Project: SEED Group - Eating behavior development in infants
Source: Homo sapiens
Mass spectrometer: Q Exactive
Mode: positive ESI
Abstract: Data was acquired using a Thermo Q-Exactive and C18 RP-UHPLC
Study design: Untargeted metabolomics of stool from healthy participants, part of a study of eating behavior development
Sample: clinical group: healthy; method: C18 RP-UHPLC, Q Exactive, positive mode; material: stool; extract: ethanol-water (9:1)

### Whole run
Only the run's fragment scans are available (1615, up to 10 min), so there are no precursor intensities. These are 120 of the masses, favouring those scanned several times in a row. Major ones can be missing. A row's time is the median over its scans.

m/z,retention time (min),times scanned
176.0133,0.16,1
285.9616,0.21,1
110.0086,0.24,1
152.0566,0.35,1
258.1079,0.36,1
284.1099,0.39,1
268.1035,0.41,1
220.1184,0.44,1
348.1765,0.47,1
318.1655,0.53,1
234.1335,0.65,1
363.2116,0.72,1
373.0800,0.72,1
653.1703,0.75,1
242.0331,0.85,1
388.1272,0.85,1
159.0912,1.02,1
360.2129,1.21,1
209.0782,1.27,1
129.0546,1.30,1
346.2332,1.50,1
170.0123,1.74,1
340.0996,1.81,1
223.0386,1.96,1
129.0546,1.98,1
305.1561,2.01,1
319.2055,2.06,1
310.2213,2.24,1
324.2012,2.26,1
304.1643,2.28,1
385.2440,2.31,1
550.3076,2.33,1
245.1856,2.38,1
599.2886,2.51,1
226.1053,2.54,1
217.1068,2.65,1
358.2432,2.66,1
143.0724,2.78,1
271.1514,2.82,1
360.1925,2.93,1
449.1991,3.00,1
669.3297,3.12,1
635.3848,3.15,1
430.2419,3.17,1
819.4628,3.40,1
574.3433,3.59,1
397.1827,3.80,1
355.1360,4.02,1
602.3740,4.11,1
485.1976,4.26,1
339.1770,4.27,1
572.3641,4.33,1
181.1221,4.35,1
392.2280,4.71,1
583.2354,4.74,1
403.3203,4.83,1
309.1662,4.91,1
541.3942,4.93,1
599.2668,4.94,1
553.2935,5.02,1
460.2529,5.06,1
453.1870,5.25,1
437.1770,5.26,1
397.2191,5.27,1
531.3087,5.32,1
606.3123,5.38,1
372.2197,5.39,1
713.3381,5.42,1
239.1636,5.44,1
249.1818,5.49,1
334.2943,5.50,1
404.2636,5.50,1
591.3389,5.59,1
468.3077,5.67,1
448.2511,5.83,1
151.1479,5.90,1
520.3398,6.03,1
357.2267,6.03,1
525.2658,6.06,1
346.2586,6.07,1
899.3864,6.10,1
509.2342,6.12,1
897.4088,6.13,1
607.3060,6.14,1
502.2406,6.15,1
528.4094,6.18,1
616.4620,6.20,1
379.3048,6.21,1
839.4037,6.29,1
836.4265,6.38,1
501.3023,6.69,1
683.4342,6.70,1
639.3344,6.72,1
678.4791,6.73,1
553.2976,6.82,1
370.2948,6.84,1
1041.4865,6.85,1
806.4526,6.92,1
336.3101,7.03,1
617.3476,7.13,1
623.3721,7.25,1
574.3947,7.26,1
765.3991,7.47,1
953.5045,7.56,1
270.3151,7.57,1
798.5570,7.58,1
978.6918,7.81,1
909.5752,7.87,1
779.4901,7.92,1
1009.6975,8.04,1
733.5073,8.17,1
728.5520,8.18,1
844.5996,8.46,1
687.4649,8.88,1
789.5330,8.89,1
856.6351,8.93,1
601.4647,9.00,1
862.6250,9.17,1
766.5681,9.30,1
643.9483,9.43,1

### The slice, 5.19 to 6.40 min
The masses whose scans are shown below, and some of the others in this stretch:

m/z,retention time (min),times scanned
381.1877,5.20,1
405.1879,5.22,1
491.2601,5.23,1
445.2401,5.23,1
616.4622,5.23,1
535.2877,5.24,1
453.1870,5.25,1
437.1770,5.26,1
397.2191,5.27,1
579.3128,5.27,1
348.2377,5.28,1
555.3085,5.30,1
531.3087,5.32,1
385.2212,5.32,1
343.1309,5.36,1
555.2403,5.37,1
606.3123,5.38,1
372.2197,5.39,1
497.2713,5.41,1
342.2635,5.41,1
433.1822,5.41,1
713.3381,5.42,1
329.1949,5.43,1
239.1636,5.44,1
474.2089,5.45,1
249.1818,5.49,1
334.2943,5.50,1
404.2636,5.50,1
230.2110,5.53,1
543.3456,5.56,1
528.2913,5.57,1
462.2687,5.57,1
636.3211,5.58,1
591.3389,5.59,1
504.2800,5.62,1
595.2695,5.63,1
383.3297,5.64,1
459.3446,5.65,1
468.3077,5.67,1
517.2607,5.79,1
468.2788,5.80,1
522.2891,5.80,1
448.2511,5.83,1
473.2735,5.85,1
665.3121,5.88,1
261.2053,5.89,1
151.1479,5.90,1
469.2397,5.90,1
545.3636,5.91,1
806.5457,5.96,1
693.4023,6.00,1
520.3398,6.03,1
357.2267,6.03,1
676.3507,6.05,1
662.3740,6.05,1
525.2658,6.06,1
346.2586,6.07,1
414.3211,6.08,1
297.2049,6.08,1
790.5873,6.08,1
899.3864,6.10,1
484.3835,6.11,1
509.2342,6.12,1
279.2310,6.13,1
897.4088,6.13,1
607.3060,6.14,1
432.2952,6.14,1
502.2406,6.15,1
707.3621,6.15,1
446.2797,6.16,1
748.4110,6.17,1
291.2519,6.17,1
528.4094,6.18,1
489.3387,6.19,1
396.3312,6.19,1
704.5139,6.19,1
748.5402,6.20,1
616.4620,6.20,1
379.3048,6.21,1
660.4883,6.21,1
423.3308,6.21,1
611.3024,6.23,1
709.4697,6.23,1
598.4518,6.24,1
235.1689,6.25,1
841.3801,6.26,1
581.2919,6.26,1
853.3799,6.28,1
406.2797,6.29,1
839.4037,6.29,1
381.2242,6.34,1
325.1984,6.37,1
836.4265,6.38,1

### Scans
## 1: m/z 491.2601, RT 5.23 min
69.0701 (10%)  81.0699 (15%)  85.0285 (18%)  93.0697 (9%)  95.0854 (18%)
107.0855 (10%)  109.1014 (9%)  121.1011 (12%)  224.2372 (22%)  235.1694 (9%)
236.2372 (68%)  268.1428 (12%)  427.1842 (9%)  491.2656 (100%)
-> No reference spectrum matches. Tentative formulas, best first: C22H39N2O10+ 0.22. Low-mass fragments fit 121.1011 C9H13+, 109.1014 C8H13+, 107.0855 C8H11+, 95.0854 C7H11+, 93.0697 C7H9+, 85.0285 C4H5O2+, 81.0699 C6H9+, 69.0701 C5H9+.

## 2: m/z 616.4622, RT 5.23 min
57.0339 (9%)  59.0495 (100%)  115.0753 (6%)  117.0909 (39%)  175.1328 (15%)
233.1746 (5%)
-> [M+NH4]+ of C30H62O11, probably PPG (10), CC(O)COC(C)COC(C)COC(C)COC(C)COC(C)COC(C)COC(C)COC(C)COC(C)CO. Confidence 0.81. Likely class: Organooxygen compounds.
Candidates for C30H62O11 [M+NH4]+, with the chance of each: PPG (10), CC(O)COC(C)COC(C)COC(C)COC(C)COC(C)COC(C)COC(C)COC(C)COC(C)CO: 81% | CC(O)COC(C)COC(C)COC(C)COC(C)COCC(C)OCC(C)OCC(C)OCC(C)OCC(C)O: 6% | something else: 13%
Annotated peaks: 57.0339 C3H5O+ | 59.0495 C3H7O+ | 115.0753 C6H11O2+ | 117.0909 C6H13O2+ | 175.1328 C9H19O3+ | 233.1746 C12H25O4+

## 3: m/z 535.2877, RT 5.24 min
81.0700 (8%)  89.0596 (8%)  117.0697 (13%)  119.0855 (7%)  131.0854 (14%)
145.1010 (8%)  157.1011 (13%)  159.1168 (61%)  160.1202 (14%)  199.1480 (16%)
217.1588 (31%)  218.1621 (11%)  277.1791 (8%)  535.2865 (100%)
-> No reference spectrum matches. No formula scored well. Low-mass fragments fit 159.1168 C12H15+, 157.1011 C12H13+, 145.1010 C11H13+, 131.0854 C10H11+, 119.0855 C9H11+, 117.0697 C9H9+, 89.0596 C4H9O2+, 81.0700 C6H9+.

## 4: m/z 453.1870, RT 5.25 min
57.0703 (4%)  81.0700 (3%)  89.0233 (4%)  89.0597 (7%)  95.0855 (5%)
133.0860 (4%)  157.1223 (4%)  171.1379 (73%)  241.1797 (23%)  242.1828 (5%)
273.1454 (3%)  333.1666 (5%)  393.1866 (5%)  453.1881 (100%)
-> Ion formula probably C24H30NaO7+. This ion alone may not settle the call. Confidence 0.68.
Annotated peaks: 57.0703 C4H9+ | 81.0700 C6H9+ | 89.0233 C3H5O3+ | 95.0855 C7H11+ | 157.1223 C9H17O2+ | 171.1379 C10H19O2+ | 241.1797 C14H25O3+ | 333.1666 C17H26NaO5+ | 453.1881 precursor

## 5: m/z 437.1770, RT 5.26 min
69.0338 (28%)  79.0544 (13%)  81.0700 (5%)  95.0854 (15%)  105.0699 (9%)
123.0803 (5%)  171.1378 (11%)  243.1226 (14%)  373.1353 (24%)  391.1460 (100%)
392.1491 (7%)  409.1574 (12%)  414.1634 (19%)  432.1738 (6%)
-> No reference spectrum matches. No formula scored well. Low-mass fragments fit 171.1378 C10H19O2+, 123.0803 C8H11O+, 105.0699 C8H9+, 95.0854 C7H11+, 81.0700 C6H9+, 79.0544 C6H7+, 69.0338 C4H5O+.

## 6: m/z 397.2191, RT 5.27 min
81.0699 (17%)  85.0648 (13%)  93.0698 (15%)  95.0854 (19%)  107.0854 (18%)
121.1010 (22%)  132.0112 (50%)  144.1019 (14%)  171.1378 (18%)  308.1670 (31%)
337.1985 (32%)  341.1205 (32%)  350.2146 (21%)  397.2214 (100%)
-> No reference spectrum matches. No formula scored well. Mass differences fit C2H4O2 to 337.1985. Low-mass fragments fit 171.1378 C10H19O2+, 144.1019 C7H14NO2+, 121.1010 C9H13+, 107.0854 C8H11+, 95.0854 C7H11+, 93.0698 C7H9+, 85.0648 C5H9O+, 81.0699 C6H9+.

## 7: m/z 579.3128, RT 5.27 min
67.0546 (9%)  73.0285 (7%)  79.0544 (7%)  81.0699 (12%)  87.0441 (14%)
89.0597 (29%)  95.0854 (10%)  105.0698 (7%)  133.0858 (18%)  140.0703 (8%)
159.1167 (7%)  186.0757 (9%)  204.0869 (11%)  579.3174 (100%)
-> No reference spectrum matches. Tentative formulas, best first: C26H47N2O12+ 0.22. Low-mass fragments fit 159.1167 C12H15+, 140.0703 C7H10NO2+, 105.0698 C8H9+, 95.0854 C7H11+, 89.0597 C4H9O2+, 87.0441 C4H7O2+, 81.0699 C6H9+, 79.0544 C6H7+, 73.0285 C3H5O2+, 67.0546 C5H7+.

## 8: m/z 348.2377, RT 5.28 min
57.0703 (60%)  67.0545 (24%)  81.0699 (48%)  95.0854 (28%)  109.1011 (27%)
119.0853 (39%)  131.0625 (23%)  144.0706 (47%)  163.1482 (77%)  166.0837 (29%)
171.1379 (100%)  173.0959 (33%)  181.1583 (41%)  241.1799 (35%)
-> Likely formula C17H30O6 ([M+NH4]+, ion C17H34NO6+). Confidence 0.70.
Annotated peaks: 57.0703 C4H9+ | 67.0545 C5H7+ | 81.0699 C6H9+ | 95.0854 C7H11+ | 109.1011 C8H13+ | 119.0853 C9H11+ | 163.1482 C12H19+ | 171.1379 C10H19O2+ | 173.0959 C12H13O+ | 181.1583 C12H21O+ | 241.1799 C14H25O3+

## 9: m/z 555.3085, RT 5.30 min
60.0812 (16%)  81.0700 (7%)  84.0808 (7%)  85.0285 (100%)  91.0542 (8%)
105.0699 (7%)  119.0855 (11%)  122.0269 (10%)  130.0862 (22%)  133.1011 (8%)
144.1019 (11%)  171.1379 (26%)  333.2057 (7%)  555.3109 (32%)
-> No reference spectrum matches. Tentative formulas, best first: C28H47N2O7S+ 0.53. Under C28H47N2O7S+: assigned product ions: 333.2057 C20H29O4+, 171.1379 C10H19O2+, 144.1019 C7H14NO2+, 130.0862 C6H12NO2+, 122.0269 C3H8NO2S+, 119.0855 C9H11+, 105.0699 C8H9+, 91.0542 C7H7+, 85.0285 C4H5O2+, 84.0808 C5H10N+, 81.0700 C6H9+, 60.0812 C3H10N+.

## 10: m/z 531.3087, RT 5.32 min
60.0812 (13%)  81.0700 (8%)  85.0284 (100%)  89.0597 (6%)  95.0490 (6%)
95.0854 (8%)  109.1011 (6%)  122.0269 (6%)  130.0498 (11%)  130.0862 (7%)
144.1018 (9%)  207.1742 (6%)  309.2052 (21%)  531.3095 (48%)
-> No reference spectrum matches. Tentative formulas, best first: C26H47N2O7S+ 0.64. Under C26H47N2O7S+: fragments: 309.2052 C18H29O4+, 207.1742 C14H23O+, 144.1018 C7H14NO2+, 130.0862 C6H12NO2+, 130.0498 C5H8NO3+, 122.0269 C3H8NO2S+, 109.1011 C8H13+, 95.0854 C7H11+, 95.0490 C6H7O+, 85.0284 C4H5O2+, 81.0700 C6H9+, 60.0812 C3H10N+.

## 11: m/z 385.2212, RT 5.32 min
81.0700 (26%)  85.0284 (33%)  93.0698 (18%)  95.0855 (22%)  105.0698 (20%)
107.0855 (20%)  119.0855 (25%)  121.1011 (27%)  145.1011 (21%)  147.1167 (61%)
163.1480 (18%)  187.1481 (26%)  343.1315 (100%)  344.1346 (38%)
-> Likely formula C20H32O7 ([M+H]+, ion C20H33O7+). Confidence 0.91.
Annotated peaks: 81.0700 C6H9+ | 85.0284 C4H5O2+ | 93.0698 C7H9+ | 95.0855 C7H11+ | 105.0698 C8H9+ | 107.0855 C8H11+ | 119.0855 C9H11+ | 121.1011 C9H13+ | 145.1011 C11H13+ | 147.1167 C11H15+ | 163.1480 C12H19+ | 187.1481 C14H19+

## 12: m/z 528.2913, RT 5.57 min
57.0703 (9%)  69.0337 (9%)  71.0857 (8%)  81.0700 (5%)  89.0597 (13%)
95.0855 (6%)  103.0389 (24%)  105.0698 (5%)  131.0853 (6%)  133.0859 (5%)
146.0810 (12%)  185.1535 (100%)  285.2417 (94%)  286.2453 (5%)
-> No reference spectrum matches. Tentative formulas, best first: C25H42N3O9+ 0.16. Low-mass fragments fit 146.0810 C6H12NO3+, 131.0853 C10H11+, 103.0389 C4H7O3+, 95.0855 C7H11+, 89.0597 C4H9O2+, 81.0700 C6H9+, 71.0857 C5H11+, 69.0337 C4H5O+, 57.0703 C4H9+.

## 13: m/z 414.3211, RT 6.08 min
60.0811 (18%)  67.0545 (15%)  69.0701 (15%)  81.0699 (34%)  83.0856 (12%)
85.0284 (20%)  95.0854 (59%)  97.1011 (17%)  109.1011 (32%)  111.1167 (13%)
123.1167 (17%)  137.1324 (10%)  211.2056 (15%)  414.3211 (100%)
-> Composition C23H44NO5+; not identified further. Confidence 1.00.
Annotated peaks: 60.0811 C3H10N+ | 67.0545 C5H7+ | 69.0701 C5H9+ | 81.0699 C6H9+ | 83.0856 C6H11+ | 85.0284 C4H5O2+ | 95.0854 C7H11+ | 97.1011 C7H13+ | 109.1011 C8H13+ | 111.1167 C8H15+ | 123.1167 C9H15+ | 137.1324 C10H17+ | 211.2056 C14H27O+ | 414.3211 precursor

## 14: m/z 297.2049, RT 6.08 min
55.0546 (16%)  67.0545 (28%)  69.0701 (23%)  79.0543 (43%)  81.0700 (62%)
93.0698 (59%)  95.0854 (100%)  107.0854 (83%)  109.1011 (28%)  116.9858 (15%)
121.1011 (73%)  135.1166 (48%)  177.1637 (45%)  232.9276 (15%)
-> Best formula C17H28O4 as [M+H]+; not identified further.
Annotated peaks: 55.0546 C4H7+ | 67.0545 C5H7+ | 69.0701 C5H9+ | 79.0543 C6H7+ | 81.0700 C6H9+ | 93.0698 C7H9+ | 95.0854 C7H11+ | 107.0854 C8H11+ | 109.1011 C8H13+ | 121.1011 C9H13+ | 135.1166 C10H15+ | 177.1637 C13H21+

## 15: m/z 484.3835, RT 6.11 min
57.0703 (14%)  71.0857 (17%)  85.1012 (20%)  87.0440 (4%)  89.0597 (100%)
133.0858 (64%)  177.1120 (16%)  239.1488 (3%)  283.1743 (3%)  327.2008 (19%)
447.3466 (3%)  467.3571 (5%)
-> [M+NH4]+ of C24H50O8; a weak lead is CCCCCCCCCCOCCOCCOCCOCCOCCOCCOCCO or something close to it. Confidence 0.68.
Annotated peaks: 57.0703 C4H9+ | 71.0857 C5H11+ | 85.1012 C6H13+ | 87.0440 C4H7O2+ | 89.0597 C4H9O2+ | 177.1120 C8H17O4+ | 327.2008 C14H31O8+ | 467.3571 C24H51O8+ (loss of NH3)

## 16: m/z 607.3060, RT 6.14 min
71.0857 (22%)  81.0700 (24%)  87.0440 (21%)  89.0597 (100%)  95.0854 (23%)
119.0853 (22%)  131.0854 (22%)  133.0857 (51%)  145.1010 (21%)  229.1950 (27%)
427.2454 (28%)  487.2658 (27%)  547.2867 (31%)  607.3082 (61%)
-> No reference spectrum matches. Tentative formulas, best first: C27H47N2O13+ 0.27. Mass differences fit C2H4O2 to 547.2867. Low-mass fragments fit 145.1010 C11H13+, 131.0854 C10H11+, 119.0853 C9H11+, 95.0854 C7H11+, 89.0597 C4H9O2+, 87.0440 C4H7O2+, 81.0700 C6H9+, 71.0857 C5H11+.

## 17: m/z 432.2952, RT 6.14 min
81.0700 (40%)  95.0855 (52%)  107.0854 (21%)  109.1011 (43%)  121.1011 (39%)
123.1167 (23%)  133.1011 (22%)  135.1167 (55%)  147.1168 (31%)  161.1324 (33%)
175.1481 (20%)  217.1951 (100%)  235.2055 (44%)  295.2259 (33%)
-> Likely formula C22H38O7 ([M+NH4]+, ion C22H42NO7+). Confidence 0.81.
Annotated peaks: 81.0700 C6H9+ | 95.0855 C7H11+ | 107.0854 C8H11+ | 109.1011 C8H13+ | 121.1011 C9H13+ | 123.1167 C9H15+ | 135.1167 C10H15+ | 147.1168 C11H15+ | 161.1324 C12H17+ | 175.1481 C13H19+ | 217.1951 C16H25+ | 235.2055 C16H27O+ | 295.2259 C18H31O3+

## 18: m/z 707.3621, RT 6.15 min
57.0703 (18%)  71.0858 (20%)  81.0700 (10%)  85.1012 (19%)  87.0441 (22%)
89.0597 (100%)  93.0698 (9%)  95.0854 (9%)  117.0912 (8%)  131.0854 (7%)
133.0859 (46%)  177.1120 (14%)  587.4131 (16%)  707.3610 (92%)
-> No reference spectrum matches. Tentative formulas, best first: C37H55O13+ 0.76. The first would be C37H54O13 as [M+H]+. Under C37H55O13+: fragment formulas: 177.1120 C8H17O4+, 131.0854 C10H11+, 117.0912 C6H13O2+, 95.0854 C7H11+, 93.0698 C7H9+, 89.0597 C4H9O2+, 87.0441 C4H7O2+, 85.1012 C6H13+, 81.0700 C6H9+, 71.0858 C5H11+, 57.0703 C4H9+.

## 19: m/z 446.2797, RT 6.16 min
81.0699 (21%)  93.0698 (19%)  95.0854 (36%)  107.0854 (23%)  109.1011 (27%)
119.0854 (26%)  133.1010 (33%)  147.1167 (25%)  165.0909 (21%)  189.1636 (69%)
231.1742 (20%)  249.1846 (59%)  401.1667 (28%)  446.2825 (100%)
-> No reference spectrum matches. Tentative formulas, best first: C28H36N3O2+ 0.62. The first would be C28H35N3O2 as [M+H]+. Under C28H36N3O2+: assigned product ions: 249.1846 C16H25O2+, 231.1742 C16H23O+, 189.1636 C14H21+, 165.0909 C10H13O2+, 147.1167 C11H15+, 119.0854 C9H11+, 109.1011 C8H13+, 107.0854 C8H11+, 95.0854 C7H11+, 93.0698 C7H9+, 81.0699 C6H9+.

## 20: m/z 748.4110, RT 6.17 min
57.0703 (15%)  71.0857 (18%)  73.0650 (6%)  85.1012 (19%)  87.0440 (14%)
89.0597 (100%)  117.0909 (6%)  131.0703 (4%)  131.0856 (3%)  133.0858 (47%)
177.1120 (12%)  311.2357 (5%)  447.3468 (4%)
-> Ion formula probably C31H67NNaO15S+. This ion alone may not settle the call. Confidence 0.51.
Annotated peaks: 57.0703 C4H9+ | 71.0857 C5H11+ | 73.0650 C4H9O+ | 85.1012 C6H13+ | 87.0440 C4H7O2+ | 89.0597 C4H9O2+ | 117.0909 C6H13O2+ | 177.1120 C8H17O4+ | 311.2357 C22H31O+

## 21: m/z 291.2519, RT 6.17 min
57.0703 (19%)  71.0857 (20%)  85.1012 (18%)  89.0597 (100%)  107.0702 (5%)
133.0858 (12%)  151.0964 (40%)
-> [M+H]+ of C16H34O4; a weak lead is 2-[2-(2-decoxyethoxy)ethoxy]ethanol, CCCCCCCCCCOCCOCCOCCO or something close to it. Confidence 0.70. Likely class: Organooxygen compounds.
Annotated peaks: 57.0703 C4H9+ | 71.0857 C5H11+ | 85.1012 C6H13+ | 107.0702 C4H11O3+ | 151.0964 C6H15O4+

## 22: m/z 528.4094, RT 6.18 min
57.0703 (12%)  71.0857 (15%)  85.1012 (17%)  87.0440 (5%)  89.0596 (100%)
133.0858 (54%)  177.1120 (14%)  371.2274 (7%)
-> Likely CCCCCCCCCCOCCOCCOCCOCCOCCOCCOCCOCCO or a close isomer (C26H54O9, [M+NH4]+). Confidence 0.71. Likely class: Organooxygen compounds.
Annotated peaks: 57.0703 C4H9+ | 71.0857 C5H11+ | 85.1012 C6H13+ | 87.0440 C4H7O2+ | 89.0596 C4H9O2+ | 177.1120 C8H17O4+ | 371.2274 C16H35O9+

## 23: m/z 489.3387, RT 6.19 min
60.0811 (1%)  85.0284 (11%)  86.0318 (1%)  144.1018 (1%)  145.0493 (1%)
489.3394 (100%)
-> Comes out with scan 15, and together they fit one molecule, C24H50O8, as [M+NH4]+ there and [M+Na]+ here. So this ion is probably C24H50NaO8+.
Annotated peaks: 85.0284 C4H5O2+ | 145.0493 C6H9O4+ | 489.3394 precursor

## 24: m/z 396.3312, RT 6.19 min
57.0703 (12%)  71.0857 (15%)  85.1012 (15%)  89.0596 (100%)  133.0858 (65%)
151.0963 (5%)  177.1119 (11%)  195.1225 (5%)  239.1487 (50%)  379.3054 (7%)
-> [M+NH4]+ of C20H42O6; a weak lead is 2-[2-[2-[2-(2-decoxyethoxy)ethoxy]ethoxy]ethoxy]ethanol, CCCCCCCCCCOCCOCCOCCOCCOCCO or something close to it. Confidence 0.52. Likely class: Organooxygen compounds.
Annotated peaks: 57.0703 C4H9+ | 71.0857 C5H11+ | 85.1012 C6H13+ | 89.0596 C4H9O2+ | 151.0963 C6H15O4+ | 177.1119 C8H17O4+ | 195.1225 C8H19O5+ | 239.1487 C10H23O6+ | 379.3054 C20H43O6+ (loss of NH3)

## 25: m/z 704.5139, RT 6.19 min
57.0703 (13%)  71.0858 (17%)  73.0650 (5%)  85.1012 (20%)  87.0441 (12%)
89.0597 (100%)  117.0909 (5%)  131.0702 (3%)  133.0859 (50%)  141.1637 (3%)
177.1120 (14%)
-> [M+NH4]+ of C34H70O13; a weak lead is CCCCCCCCCCOCCOCCOCCOCCOCCOCCOCCOCCOCCOCCOCCOCCO or something close to it. Confidence 0.58. Likely class: Organooxygen compounds.
Annotated peaks: 57.0703 C4H9+ | 71.0858 C5H11+ | 73.0650 C4H9O+ | 85.1012 C6H13+ | 87.0441 C4H7O2+ | 89.0597 C4H9O2+ | 117.0909 C6H13O2+ | 177.1120 C8H17O4+

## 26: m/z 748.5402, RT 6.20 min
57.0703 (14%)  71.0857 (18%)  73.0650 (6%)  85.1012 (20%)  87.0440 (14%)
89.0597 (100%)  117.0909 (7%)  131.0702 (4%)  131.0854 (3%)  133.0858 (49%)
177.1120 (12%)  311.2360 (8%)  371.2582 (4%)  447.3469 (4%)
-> Likely formula C36H74O14 ([M+NH4]+, ion C36H78NO14+). Confidence 0.85. Likely class: Organooxygen compounds.
Candidates for C36H74O14 [M+NH4]+, with the chance of each: CCCCCCCCCCOCCOCCOCCOCCOCCOCCOCCOCCOCCOCCOCCOCCOCCO: 43% | something else: 57%
Annotated peaks: 57.0703 C4H9+ | 71.0857 C5H11+ | 73.0650 C4H9O+ | 85.1012 C6H13+ | 87.0440 C4H7O2+ | 89.0597 C4H9O2+ | 117.0909 C6H13O2+ | 177.1120 C8H17O4+ | 311.2360 C22H31O+

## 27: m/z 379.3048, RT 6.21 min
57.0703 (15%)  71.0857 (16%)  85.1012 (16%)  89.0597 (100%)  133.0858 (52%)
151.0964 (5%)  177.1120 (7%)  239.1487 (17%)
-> Comes out with scan 24, and the two masses fit one molecule, C20H42O6, as [M+NH4]+ there and [M+H]+ here. [M+H]+ of C20H42O6; a weak lead is 2-[2-[2-[2-(2-decoxyethoxy)ethoxy]ethoxy]ethoxy]ethanol, CCCCCCCCCCOCCOCCOCCOCCOCCO or something close to it. Confidence 0.63. Likely class: Organooxygen compounds.
Annotated peaks: 57.0703 C4H9+ | 71.0857 C5H11+ | 85.1012 C6H13+ | 89.0597 C4H9O2+ | 151.0964 C6H15O4+ | 177.1120 C8H17O4+ | 239.1487 C10H23O6+

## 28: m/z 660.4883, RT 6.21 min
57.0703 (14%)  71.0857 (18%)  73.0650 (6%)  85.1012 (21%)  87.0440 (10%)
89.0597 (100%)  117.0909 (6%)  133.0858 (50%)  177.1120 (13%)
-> [M+NH4]+ of C32H66O12; a weak lead is CCCCCCCCCCOCCOCCOCCOCCOCCOCCOCCOCCOCCOCCOCCO or something close to it. Confidence 0.61. Likely class: Organooxygen compounds.
Annotated peaks: 57.0703 C4H9+ | 71.0857 C5H11+ | 73.0650 C4H9O+ | 85.1012 C6H13+ | 87.0440 C4H7O2+ | 89.0597 C4H9O2+ | 117.0909 C6H13O2+ | 177.1120 C8H17O4+

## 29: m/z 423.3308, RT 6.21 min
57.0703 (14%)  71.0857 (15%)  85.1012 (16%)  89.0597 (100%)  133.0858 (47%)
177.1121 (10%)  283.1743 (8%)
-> [M+H]+ of C22H46O7; a weak lead is CCCCCCCCCCOCCOCCOCCOCCOCCOCCO or something close to it. Confidence 0.60. Likely class: Organooxygen compounds.
Annotated peaks: 57.0703 C4H9+ | 71.0857 C5H11+ | 85.1012 C6H13+ | 89.0597 C4H9O2+ | 177.1121 C8H17O4+ | 283.1743 C12H27O7+

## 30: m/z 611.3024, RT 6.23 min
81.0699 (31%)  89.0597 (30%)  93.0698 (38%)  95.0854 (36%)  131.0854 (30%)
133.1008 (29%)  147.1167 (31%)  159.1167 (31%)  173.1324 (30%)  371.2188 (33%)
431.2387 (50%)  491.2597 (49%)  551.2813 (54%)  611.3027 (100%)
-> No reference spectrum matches. Tentative formulas, best first: C29H48NaO12+ 0.26. Mass differences fit C2H4O2 to 551.2813, C6H12O6 to 431.2387. Low-mass fragments fit 173.1324 C13H17+, 159.1167 C12H15+, 147.1167 C11H15+, 131.0854 C10H11+, 95.0854 C7H11+, 93.0698 C7H9+, 89.0597 C4H9O2+, 81.0699 C6H9+.

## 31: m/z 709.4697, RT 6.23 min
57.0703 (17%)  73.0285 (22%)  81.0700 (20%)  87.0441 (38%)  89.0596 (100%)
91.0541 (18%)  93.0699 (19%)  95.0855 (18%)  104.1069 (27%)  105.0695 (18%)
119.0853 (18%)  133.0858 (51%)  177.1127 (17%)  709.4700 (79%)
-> Appears at about the same time as scan 25, and the two masses fit one molecule, C34H70O13, as [M+NH4]+ there and [M+Na]+ here. The ion is then C34H70NaO13+.
Annotated peaks: 57.0703 C4H9+ | 73.0285 C3H5O2+ | 81.0700 C6H9+ | 87.0441 C4H7O2+ | 89.0596 C4H9O2+ | 91.0541 C7H7+ | 93.0699 C7H9+ | 95.0855 C7H11+ | 105.0695 C8H9+ | 119.0853 C9H11+ | 177.1127 C8H17O4+ | 709.4700 precursor

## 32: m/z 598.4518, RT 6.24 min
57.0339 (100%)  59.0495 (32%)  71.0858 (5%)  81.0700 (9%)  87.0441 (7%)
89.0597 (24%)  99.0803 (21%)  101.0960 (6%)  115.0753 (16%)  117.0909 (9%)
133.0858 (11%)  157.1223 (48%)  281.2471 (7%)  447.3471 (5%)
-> Likely formula C30H60O10 ([M+NH4]+, ion C30H64NO10+). Confidence 0.81.
Candidates for C30H60O10 [M+NH4]+, with the chance of each: C=CCOCC(C)OCC(C)OCC(C)OCC(C)OCC(C)OCC(C)OCC(C)OCC(C)OCC(C)O (in silico): 7% | C=CCOC(C)COC(C)COC(C)COC(C)COC(C)COC(C)COC(C)COC(C)COC(C)CO (in silico): 4% | something else: 89%
Annotated peaks: 57.0339 C3H5O+ | 59.0495 C3H7O+ | 71.0858 C5H11+ | 81.0700 C6H9+ | 87.0441 C4H7O2+ | 89.0597 C4H9O2+ | 99.0803 C6H11O+ | 101.0960 C6H13O+ | 115.0753 C6H11O2+ | 117.0909 C6H13O2+ | 157.1223 C9H17O2+ | 281.2471 C18H33O2+

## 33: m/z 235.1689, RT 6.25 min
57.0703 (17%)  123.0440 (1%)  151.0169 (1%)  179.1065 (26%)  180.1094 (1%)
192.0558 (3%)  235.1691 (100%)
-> [M+H]+ of C15H22O2, probably 3,5-Ditert-butyl-4-hydroxybenzaldehyde, CC(C)(C)c1cc(C=O)cc(C(C)(C)C)c1O. Confidence 0.88.
Candidates for C15H22O2 [M+H]+, with the chance of each: 3,5-Ditert-butyl-4-hydroxybenzaldehyde, CC(C)(C)c1cc(C=O)cc(C(C)(C)C)c1O: 88% | 3,5-Di-tert-butylsalicylaldehyde, CC(C)(C)c1cc(C=O)c(O)c(C(C)(C)C)c1: 6% | something else: 6%
Annotated peaks: 57.0703 C4H9+ | 123.0440 C7H7O2+ | 179.1065 C11H15O2+ (loss of C4H8) | 235.1691 precursor

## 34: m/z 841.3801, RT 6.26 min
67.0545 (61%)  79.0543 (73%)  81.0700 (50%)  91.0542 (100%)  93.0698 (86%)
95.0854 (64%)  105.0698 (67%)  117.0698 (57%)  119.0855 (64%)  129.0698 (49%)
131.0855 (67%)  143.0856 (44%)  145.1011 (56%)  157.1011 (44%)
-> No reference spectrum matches. No formula scored well. Low-mass fragments fit 157.1011 C12H13+, 145.1011 C11H13+, 143.0856 C11H11+, 131.0855 C10H11+, 129.0698 C10H9+, 119.0855 C9H11+, 117.0698 C9H9+, 105.0698 C8H9+, 95.0854 C7H11+, 93.0698 C7H9+, 91.0542 C7H7+, 81.0700 C6H9+, 79.0543 C6H7+, 67.0545 C5H7+.

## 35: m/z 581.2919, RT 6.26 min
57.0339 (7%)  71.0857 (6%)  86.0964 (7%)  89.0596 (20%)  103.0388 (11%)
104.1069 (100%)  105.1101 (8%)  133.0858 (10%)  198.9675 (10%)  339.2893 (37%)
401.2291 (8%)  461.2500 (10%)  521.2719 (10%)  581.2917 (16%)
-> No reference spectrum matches. Tentative formulas, best first: C26H49N2O8S2+ 0.27. Low-mass fragments fit 104.1069 C5H14NO+, 103.0388 C4H7O3+, 89.0596 C4H9O2+, 86.0964 C5H12N+, 71.0857 C5H11+, 57.0339 C3H5O+.

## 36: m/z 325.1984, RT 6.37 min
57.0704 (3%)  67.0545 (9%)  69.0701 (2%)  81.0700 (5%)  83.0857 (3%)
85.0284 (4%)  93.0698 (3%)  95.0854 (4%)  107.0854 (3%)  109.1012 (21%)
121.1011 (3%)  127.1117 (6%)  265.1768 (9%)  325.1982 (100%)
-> Likely formula C16H30O5 ([M+Na]+, ion C16H30NaO5+). Confidence 0.98.
Annotated peaks: 57.0704 C4H9+ | 67.0545 C5H7+ | 69.0701 C5H9+ | 81.0700 C6H9+ | 83.0857 C6H11+ | 85.0284 C4H5O2+ | 93.0698 C7H9+ | 95.0854 C7H11+ | 107.0854 C8H11+ | 109.1012 C8H13+ | 121.1011 C9H13+ | 127.1117 C8H15O+ | 265.1768 C14H26NaO3+ (loss of C2H4O2) | 325.1982 precursor

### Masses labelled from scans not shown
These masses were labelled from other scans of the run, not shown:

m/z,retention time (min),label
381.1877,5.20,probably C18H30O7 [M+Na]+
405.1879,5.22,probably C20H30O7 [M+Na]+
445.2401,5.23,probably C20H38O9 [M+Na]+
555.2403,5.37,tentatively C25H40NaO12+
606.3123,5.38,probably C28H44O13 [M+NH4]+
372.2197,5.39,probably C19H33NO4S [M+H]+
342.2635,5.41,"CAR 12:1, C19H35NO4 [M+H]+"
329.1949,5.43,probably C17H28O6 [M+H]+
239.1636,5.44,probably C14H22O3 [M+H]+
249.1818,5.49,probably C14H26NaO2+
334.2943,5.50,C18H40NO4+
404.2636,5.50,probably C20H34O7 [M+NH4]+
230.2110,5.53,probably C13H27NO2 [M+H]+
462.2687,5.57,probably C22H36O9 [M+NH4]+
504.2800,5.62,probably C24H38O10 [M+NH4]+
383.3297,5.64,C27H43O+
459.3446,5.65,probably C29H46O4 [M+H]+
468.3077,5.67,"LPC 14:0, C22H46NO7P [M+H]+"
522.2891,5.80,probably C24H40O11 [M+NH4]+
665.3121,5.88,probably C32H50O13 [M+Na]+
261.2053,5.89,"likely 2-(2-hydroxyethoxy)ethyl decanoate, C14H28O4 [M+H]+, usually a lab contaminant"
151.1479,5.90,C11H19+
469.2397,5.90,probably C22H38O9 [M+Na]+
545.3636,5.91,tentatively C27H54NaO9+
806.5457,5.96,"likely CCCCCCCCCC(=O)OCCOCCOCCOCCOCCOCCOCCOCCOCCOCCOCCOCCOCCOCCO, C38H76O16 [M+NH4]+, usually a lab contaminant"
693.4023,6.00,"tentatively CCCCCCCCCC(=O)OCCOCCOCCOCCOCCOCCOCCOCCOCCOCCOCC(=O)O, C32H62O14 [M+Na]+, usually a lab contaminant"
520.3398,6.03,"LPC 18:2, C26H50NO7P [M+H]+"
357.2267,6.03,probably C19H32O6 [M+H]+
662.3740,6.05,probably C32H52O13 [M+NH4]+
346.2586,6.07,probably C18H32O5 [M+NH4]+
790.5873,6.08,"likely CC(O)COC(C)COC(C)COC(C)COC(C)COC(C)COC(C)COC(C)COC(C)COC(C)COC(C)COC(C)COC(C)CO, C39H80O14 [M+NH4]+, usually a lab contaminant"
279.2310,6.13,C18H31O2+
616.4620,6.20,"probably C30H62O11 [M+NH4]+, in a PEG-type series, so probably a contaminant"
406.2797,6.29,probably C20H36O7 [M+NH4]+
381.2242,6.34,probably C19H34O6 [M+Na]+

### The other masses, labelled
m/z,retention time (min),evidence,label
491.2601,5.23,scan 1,no label
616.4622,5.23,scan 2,"likely PPG (10), C30H62O11 [M+NH4]+, usually a lab contaminant"
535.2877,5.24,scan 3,no label
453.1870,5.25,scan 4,tentatively C24H30NaO7+
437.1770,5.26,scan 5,no label
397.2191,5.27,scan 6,no label
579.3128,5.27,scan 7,no label
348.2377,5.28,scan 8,probably C17H30O6 [M+NH4]+
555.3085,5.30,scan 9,no label
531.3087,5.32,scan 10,no label
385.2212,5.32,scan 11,probably C20H32O7 [M+H]+
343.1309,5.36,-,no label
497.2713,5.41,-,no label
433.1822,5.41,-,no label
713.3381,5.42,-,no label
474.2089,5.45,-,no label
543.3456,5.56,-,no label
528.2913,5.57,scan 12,no label
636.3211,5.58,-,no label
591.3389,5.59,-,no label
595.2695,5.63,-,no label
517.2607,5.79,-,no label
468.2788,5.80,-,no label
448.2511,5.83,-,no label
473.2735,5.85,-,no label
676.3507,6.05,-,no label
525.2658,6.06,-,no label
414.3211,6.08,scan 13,C23H44NO5+
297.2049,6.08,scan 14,probably C17H28O4 [M+H]+
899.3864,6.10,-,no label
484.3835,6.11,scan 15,"tentatively CCCCCCCCCCOCCOCCOCCOCCOCCOCCOCCO or an isomer, C24H50O8 [M+NH4]+, usually a lab contaminant"
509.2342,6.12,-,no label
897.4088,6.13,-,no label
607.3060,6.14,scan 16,no label
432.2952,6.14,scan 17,probably C22H38O7 [M+NH4]+
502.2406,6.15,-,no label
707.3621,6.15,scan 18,no label
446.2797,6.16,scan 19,no label
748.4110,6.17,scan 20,tentatively C31H67NNaO15S+
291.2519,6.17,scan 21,"tentatively 2-[2-(2-decoxyethoxy)ethoxy]ethanol or an isomer, C16H34O4 [M+H]+, usually a lab contaminant"
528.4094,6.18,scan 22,"likely CCCCCCCCCCOCCOCCOCCOCCOCCOCCOCCOCCO or an isomer, C26H54O9 [M+NH4]+, usually a lab contaminant"
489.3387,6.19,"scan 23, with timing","probably [M+Na]+ of the molecule that gives 484.3835 (tentatively CCCCCCCCCCOCCOCCOCCOCCOCCOCCOCCO or an isomer), usually a lab contaminant"
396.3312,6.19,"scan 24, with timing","probably [M+NH4]+ of the molecule that gives 379.3048 (C20H42O6), usually a lab contaminant"
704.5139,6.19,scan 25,"tentatively CCCCCCCCCCOCCOCCOCCOCCOCCOCCOCCOCCOCCOCCOCCOCCO or an isomer, C34H70O13 [M+NH4]+, usually a lab contaminant"
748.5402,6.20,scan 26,"probably C36H74O14 [M+NH4]+, in a PEG-type series, so probably a contaminant"
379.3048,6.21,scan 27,"tentatively 2-[2-[2-[2-(2-decoxyethoxy)ethoxy]ethoxy]ethoxy]ethanol or an isomer, C20H42O6 [M+H]+, usually a lab contaminant"
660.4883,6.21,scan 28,"tentatively CCCCCCCCCCOCCOCCOCCOCCOCCOCCOCCOCCOCCOCCOCCO or an isomer, C32H66O12 [M+NH4]+, usually a lab contaminant"
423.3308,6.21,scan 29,"tentatively CCCCCCCCCCOCCOCCOCCOCCOCCOCCO or an isomer, C22H46O7 [M+H]+, usually a lab contaminant"
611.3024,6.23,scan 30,no label
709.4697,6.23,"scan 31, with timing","probably [M+Na]+ of the molecule that gives 704.5139 (C34H70O13), usually a lab contaminant"
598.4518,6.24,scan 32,probably C30H60O10 [M+NH4]+
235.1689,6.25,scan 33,"likely 3,5-Ditert-butyl-4-hydroxybenzaldehyde, C15H22O2 [M+H]+, usually a lab contaminant"
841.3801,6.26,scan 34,no label
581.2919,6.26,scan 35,no label
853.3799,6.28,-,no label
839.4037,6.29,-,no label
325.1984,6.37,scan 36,probably C16H30O5 [M+Na]+
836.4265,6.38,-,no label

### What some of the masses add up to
- At 6.11 min, 2 masses probably come from one molecule, tentatively CCCCCCCCCCOCCOCCOCCOCCOCCOCCOCCO or an isomer (C24H50O8), usually a lab contaminant: 484.3835 [M+NH4]+ and 489.3387 [M+Na]+.
- At 6.19 min, 2 masses probably come from one molecule, tentatively CCCCCCCCCCOCCOCCOCCOCCOCCOCCOCCOCCOCCOCCOCCOCCO or an isomer (C34H70O13), usually a lab contaminant: 704.5139 [M+NH4]+ and 709.4697 [M+Na]+.
- At 6.21 min, 2 masses probably come from one molecule, tentatively 2-[2-[2-[2-(2-decoxyethoxy)ethoxy]ethoxy]ethoxy]ethanol or an isomer (C20H42O6), usually a lab contaminant: 379.3048 [M+H]+ and 396.3312 [M+NH4]+.